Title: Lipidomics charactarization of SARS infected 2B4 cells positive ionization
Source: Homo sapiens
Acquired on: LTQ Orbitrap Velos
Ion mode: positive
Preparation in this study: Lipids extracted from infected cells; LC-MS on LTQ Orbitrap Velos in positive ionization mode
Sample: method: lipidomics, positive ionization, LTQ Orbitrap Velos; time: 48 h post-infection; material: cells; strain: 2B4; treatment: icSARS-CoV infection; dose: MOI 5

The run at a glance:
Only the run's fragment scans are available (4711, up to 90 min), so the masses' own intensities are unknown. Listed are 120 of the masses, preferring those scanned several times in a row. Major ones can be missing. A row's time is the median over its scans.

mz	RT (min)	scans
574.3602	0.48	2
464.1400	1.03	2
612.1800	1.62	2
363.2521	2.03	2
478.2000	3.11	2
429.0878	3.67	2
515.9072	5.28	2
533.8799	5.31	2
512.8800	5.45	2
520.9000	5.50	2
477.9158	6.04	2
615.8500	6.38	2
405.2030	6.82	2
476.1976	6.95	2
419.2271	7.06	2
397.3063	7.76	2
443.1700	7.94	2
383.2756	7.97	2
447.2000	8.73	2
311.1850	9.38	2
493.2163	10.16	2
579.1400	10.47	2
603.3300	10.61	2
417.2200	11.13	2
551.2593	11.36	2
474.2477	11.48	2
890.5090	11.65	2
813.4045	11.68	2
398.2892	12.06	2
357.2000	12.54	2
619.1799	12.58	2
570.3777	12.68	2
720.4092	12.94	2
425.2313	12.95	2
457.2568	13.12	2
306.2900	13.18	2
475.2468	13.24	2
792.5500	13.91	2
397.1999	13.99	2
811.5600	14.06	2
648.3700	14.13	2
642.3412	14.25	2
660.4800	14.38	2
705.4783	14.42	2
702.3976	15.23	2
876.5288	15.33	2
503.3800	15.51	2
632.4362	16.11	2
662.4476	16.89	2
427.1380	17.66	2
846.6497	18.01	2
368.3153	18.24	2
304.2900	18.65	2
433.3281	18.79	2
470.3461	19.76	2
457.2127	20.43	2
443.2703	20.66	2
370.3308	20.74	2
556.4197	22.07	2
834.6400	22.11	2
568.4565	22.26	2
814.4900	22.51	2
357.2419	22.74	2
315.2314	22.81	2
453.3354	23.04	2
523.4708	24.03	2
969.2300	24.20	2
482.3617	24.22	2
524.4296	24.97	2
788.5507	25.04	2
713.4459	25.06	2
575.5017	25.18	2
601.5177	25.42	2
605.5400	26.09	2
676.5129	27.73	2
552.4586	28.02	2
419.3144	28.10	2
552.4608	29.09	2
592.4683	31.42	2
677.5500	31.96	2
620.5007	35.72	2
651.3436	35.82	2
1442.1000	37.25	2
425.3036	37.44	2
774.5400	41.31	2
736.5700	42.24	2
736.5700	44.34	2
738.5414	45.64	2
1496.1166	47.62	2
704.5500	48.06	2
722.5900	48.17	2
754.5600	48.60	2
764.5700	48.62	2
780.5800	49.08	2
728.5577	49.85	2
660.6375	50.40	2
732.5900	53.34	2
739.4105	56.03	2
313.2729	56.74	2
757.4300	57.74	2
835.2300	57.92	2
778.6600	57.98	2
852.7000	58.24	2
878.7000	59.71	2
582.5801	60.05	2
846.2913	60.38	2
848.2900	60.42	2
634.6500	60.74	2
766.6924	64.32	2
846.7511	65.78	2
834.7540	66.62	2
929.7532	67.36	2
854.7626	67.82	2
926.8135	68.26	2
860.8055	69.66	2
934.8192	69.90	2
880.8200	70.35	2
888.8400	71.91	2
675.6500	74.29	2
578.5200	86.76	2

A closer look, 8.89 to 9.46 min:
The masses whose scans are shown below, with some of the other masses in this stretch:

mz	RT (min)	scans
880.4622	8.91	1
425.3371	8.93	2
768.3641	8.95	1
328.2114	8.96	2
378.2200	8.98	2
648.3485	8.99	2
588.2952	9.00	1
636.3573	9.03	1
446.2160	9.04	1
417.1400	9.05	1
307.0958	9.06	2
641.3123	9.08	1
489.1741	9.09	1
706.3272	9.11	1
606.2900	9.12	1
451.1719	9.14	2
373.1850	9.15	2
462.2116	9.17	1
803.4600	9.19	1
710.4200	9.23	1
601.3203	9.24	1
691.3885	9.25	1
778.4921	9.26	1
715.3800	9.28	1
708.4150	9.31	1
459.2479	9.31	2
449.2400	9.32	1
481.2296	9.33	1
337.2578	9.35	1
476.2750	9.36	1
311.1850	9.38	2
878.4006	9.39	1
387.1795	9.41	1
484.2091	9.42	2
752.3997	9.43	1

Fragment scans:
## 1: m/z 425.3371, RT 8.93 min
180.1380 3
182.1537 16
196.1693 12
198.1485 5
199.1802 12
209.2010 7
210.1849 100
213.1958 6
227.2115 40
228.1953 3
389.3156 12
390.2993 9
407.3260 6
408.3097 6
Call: Composition C24H45N2O4+; not identified further. Estimated probability 0.91.
Annotated peaks:
- 408.3097: C24H42NO4+ loss of NH3
- 407.3260: C24H43N2O3+ loss of H2O
- 390.2993: C24H40NO3+ loss of H2O + NH3
- 389.3156: C24H41N2O2+ loss of 2 H2O
- 227.2115: C13H27N2O+
- 213.1958: C12H25N2O+
- 210.1849: C13H24NO+
- 209.2010: C13H25N2+
- 199.1802: C11H23N2O+
- 198.1485: C11H20NO2+
- 196.1693: C12H22NO+
- 182.1537: C11H20NO+

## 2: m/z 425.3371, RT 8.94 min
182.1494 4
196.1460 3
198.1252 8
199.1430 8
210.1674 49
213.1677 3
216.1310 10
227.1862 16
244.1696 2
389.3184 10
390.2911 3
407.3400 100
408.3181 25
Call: Best ion formula, uncertain: C24H45N2O4+. This scan alone may not settle the call. Much of the strong signal is not assigned to this ion.

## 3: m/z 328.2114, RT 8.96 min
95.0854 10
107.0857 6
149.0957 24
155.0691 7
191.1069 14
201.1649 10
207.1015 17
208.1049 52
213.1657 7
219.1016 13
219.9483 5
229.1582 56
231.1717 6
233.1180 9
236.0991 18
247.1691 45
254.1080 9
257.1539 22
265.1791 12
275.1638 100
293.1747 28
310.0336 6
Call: Ion C17H30NO5+, likely [M+NH4]+ of C17H26O5; structure open. Estimated probability 0.97.
Ranked candidates for C17H26O5 [M+NH4]+:
- Cytosporin C, CCCCCC1=C(C=O)C2OC(C)(C)C(O)CC23OC3C1O (6%)
- CCCCC12CCC3C(C)CCC4CC(=O)OC(O1)C43OO2 (4%)
- none of these (90%)
Annotated peaks:
- 293.1747: C17H25O4+ loss of H2O + NH3
- 275.1638: C17H23O3+ loss of 2 H2O + NH3
- 265.1791: C16H25O3+ loss of CH5NO2
- 257.1539: C17H21O2+
- 247.1691: C16H23O2+
- 233.1180: C14H17O3+
- 229.1582: C16H21O+
- 155.0691: C8H11O3+
- 149.0957: C10H13O+
- 107.0857: C8H11+
- 95.0854: C7H11+

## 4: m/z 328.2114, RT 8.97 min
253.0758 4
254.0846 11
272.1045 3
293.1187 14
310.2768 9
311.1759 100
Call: Composition C17H30NO5+; not identified further. This scan alone may not settle the call. Much of the strong signal is not assigned to this ion.

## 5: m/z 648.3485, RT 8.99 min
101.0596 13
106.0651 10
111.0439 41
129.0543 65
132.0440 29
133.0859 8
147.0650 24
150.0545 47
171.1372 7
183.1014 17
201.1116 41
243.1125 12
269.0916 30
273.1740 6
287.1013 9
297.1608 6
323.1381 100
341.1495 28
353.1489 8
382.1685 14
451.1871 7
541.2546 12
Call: Ion C33H50N3O10+, likely [M+NH4]+ of C33H46N2O10; structure open. Estimated probability 0.94. Likely class: Benzene and substituted derivatives.
Annotated peaks:
- 353.1489: C20H21N2O4+
- 341.1495: C19H21N2O4+
- 323.1381: C19H19N2O3+
- 297.1608: C18H21N2O2+
- 287.1013: C15H15N2O4+
- 269.0916: C15H13N2O3+
- 243.1125: C14H15N2O2+
- 201.1116: C10H17O4+
- 183.1014: C10H15O3+
- 171.1372: C10H19O2+
- 150.0545: C8H8NO2+
- 147.0650: C6H11O4+
- 133.0859: C6H13O3+
- 132.0440: C8H6NO+
- 129.0543: C6H9O3+
- 111.0439: C6H7O2+
- 106.0651: C7H8N+
- 101.0596: C5H9O2+

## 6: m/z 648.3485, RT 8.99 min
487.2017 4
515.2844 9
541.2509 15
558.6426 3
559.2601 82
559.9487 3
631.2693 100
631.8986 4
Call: Composition C33H50N3O10+; not identified further. This scan alone may not settle the call. Much of the strong signal is not assigned to this ion.

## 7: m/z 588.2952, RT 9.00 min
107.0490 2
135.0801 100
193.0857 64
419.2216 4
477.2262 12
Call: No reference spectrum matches. Ranked ion formulas (unconfirmed): C35H42NO7+ 0.48. By mass alone: 135.0801 C9H11O+.

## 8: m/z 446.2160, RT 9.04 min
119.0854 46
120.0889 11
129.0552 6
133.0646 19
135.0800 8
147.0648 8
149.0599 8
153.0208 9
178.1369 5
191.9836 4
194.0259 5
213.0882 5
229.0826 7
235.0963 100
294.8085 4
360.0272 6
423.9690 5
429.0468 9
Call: Ion C24H32NO7+, likely [M+NH4]+ of C24H28O7; structure open. Estimated probability 0.72.
Annotated peaks:
- 235.0963: C13H15O4+
- 149.0599: C9H9O2+
- 147.0648: C6H11O4+
- 135.0800: C9H11O+
- 133.0646: C9H9O+
- 129.0552: C6H9O3+
- 119.0854: C9H11+

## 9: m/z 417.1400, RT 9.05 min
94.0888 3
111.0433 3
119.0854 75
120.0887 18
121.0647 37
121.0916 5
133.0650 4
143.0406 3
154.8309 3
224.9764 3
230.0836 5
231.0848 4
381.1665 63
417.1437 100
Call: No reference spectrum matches. No formula scored well. By mass alone: 121.0647 C8H9O+, 119.0854 C9H11+.

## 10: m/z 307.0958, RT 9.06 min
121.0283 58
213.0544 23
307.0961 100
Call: Ion C19H15O4+, likely [M+H]+ of C19H14O4; structure open. Estimated probability 0.82.
Ranked candidates for C19H14O4 [M+H]+:
- O=C(c1ccc(O)cc1)c1ccc(O)cc1-c1ccc(O)cc1 (12%)
- none of these (88%)
Annotated peaks:
- 307.0961: C19H15O4+ precursor
- 213.0544: C13H9O3+ loss of C6H6O
- 121.0283: C7H5O2+

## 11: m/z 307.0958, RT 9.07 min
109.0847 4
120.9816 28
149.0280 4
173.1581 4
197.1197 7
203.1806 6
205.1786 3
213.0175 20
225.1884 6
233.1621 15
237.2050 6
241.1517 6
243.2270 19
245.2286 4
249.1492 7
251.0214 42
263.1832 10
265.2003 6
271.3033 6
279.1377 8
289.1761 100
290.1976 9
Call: Best ion formula, uncertain: C19H15O4+. This scan alone may not settle the call. Much of the strong signal is not assigned to this ion.

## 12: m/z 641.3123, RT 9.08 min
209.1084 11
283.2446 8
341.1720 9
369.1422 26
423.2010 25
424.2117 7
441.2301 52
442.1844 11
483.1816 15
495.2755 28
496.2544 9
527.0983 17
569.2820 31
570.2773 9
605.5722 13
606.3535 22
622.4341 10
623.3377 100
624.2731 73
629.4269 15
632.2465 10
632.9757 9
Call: Composition C30H50NaO13+; not identified further. Another ion of the same compound would help confirm this.

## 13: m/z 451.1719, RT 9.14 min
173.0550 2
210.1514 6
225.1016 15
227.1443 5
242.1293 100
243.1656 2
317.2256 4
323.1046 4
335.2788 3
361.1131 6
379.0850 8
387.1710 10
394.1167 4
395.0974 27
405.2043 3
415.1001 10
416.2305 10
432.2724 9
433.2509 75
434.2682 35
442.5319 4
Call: Best ion formula, uncertain: C24H28NaO7+. Another ion of the same compound would help confirm this. Much of the strong signal is not assigned to this ion.

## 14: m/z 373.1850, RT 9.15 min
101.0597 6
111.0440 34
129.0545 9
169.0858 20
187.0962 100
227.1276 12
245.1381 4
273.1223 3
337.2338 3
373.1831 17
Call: Composition C18H29O8+; not identified further. Estimated probability 0.96.
Annotated peaks:
- 373.1831: C18H29O8+ precursor
- 245.1381: C12H21O5+
- 227.1276: C12H19O4+
- 187.0962: C9H15O4+
- 169.0858: C9H13O3+
- 129.0545: C6H9O3+
- 111.0440: C6H7O2+
- 101.0597: C5H9O2+

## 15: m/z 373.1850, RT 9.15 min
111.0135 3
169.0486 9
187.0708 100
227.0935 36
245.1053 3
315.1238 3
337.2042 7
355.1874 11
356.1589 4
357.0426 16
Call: Composition C18H29O8+; not identified further. This scan alone may not settle the call. Much of the strong signal is not assigned to this ion.

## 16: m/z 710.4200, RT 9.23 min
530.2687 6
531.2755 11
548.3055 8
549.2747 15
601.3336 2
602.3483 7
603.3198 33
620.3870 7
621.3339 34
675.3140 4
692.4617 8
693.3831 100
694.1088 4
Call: Best ion formula, uncertain: C34H62NO14+. What was isolated is the M+2 isotope of that ion.

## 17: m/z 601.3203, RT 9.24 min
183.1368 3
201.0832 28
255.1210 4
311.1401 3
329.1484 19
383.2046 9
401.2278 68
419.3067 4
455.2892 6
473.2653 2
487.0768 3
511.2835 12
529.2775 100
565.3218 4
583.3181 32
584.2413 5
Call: Composition C30H49O12+; not identified further. This scan alone may not settle the call.

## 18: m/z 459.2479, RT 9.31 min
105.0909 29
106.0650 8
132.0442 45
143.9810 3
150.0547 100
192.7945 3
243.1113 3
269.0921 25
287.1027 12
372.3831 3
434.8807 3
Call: Ion C25H35N2O6+, likely [M+H]+ of C25H34N2O6; structure open. Estimated probability 0.95. Likely class: Benzene and substituted derivatives.
Ranked candidates for C25H34N2O6 [M+H]+:
- CC(C)(CO)COC(=O)Nc1ccc(Cc2ccc(NC(=O)OCC(C)(C)CO)cc2)cc1 (in silico) (9%)
- O=C(Nc1ccc(Cc2ccc(NC(=O)OCCCCCO)cc2)cc1)OCCCCCO (in silico) (3%)
- none of these (88%)
Annotated peaks:
- 287.1027: C15H15N2O4+
- 269.0921: C15H13N2O3+
- 150.0547: C8H8NO2+
- 132.0442: C8H6NO+
- 106.0650: C7H8N+
- 105.0909: C5H13O2+

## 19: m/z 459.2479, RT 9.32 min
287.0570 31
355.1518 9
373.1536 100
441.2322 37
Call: Composition C25H35N2O6+; not identified further. This scan alone may not settle the call.

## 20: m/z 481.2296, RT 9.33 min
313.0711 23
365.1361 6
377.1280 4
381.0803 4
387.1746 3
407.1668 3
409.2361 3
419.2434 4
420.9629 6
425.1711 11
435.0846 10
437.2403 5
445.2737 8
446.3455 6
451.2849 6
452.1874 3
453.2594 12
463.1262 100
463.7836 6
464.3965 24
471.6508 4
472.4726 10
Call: Appears at about the same time as scan 18, and the two masses fit one molecule, C25H34N2O6, as [M+H]+ there and [M+Na]+ here. The ion is then C25H34N2NaO6+.

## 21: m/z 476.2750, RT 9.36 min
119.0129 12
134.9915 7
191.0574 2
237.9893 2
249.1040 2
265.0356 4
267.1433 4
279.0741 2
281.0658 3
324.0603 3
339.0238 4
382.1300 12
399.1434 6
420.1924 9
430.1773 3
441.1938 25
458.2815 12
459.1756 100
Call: Best ion formula, uncertain: C25H38N3O6+. Another ion of the same compound would help confirm this. Much of the strong signal is not assigned to this ion.

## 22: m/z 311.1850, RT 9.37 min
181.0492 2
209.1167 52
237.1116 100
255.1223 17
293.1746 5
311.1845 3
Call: Ion C17H27O5+, likely [M+H]+ of C17H26O5; structure open. Estimated probability 0.83.
Annotated peaks:
- 311.1845: C17H27O5+ precursor
- 293.1746: C17H25O4+ loss of H2O
- 255.1223: C13H19O5+ loss of C4H8
- 237.1116: C13H17O4+ loss of C4H10O
- 209.1167: C12H17O3+

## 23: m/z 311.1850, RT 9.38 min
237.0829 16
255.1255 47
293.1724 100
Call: Best ion formula, uncertain: C17H27O5+. This scan alone may not settle the call.

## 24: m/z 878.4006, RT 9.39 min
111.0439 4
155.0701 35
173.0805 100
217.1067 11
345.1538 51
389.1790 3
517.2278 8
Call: Best ion formula, uncertain: C40H64NO20+. Estimated probability 0.68.
Annotated peaks:
- 517.2278: C24H37O12+
- 345.1538: C16H25O8+
- 217.1067: C10H17O5+
- 173.0805: C8H13O4+
- 155.0701: C8H11O3+

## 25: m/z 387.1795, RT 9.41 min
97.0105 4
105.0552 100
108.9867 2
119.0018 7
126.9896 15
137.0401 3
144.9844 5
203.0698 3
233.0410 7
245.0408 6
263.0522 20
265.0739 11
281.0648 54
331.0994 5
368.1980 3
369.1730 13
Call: Best ion formula, uncertain: C22H27O6+.

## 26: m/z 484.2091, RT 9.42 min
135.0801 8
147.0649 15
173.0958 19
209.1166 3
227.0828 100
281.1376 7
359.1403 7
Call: Tentatively CC1CC(=O)NN=C1c1ccc(NCC(C)(C)NCC(O)COc2cc(Cl)ccc2C#N)cc1 (C25H30ClN5O3, [M+H]+). This scan alone may not settle the call. Estimated probability 0.63.
Ranked candidates for C25H30ClN5O3 [M+H]+:
- CC1CC(=O)NN=C1c1ccc(NCC(C)(C)NCC(O)COc2cc(Cl)ccc2C#N)cc1 (63%)
- none of these (37%)
Annotated peaks:
- 359.1403: C21H24ClO3+
- 281.1376: C10H22ClN4O3+
- 227.0828: C12H16ClO2+
- 173.0958: C12H13O+
- 135.0801: C9H11O+

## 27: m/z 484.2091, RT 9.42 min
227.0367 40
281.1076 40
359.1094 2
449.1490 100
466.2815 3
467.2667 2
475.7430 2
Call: Best ion formula, uncertain: C25H31ClN5O3+. Much of the strong signal is not assigned to this ion.

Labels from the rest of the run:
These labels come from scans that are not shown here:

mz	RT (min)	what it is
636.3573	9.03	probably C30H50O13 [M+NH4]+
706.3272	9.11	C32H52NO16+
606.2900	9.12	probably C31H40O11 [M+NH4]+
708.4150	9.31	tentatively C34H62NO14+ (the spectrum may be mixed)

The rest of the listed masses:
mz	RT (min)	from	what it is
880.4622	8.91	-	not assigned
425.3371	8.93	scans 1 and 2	C24H45N2O4+
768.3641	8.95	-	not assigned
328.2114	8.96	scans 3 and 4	probably C17H26O5 [M+NH4]+
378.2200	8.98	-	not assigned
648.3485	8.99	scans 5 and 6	probably C33H46N2O10 [M+NH4]+
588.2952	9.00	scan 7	not assigned
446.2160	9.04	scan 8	probably C24H28O7 [M+NH4]+
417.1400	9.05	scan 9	not assigned
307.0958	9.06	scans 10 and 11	probably C19H14O4 [M+H]+
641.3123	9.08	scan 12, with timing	probably [M+Na]+ of the molecule that gives 636.3573 (C30H50O13)
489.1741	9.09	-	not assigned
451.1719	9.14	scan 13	tentatively C24H28NaO7+ (the spectrum may be mixed)
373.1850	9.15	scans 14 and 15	C18H29O8+
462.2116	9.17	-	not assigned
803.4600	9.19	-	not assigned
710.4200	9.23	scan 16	perhaps an isotope peak of C34H62NO14+
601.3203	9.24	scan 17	probably C30H49O12+
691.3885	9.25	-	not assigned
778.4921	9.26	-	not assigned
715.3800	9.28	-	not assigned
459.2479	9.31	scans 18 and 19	probably C25H34N2O6 [M+H]+
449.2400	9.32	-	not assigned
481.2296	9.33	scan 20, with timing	probably [M+Na]+ of the molecule that gives 459.2479 (C25H34N2O6)
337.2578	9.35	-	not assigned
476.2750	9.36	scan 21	tentatively C25H38N3O6+ (the spectrum may be mixed)
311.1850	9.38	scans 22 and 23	probably C17H26O5 [M+H]+
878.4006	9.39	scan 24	tentatively C40H64NO20+
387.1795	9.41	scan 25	tentatively C22H27O6+
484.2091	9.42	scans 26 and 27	tentatively CC1CC(=O)NN=C1c1ccc(NCC(C)(C)NCC(O)COc2cc(Cl)ccc2C#N)cc1, C25H30ClN5O3 [M+H]+
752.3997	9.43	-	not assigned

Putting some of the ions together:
- At 9.03 min, 2 masses probably come from one molecule, C30H50O13: 636.3573 [M+NH4]+ and 641.3123 [M+Na]+.
- At 9.31 min, 2 masses probably come from one molecule, C25H34N2O6: 459.2479 [M+H]+ and 481.2296 [M+Na]+.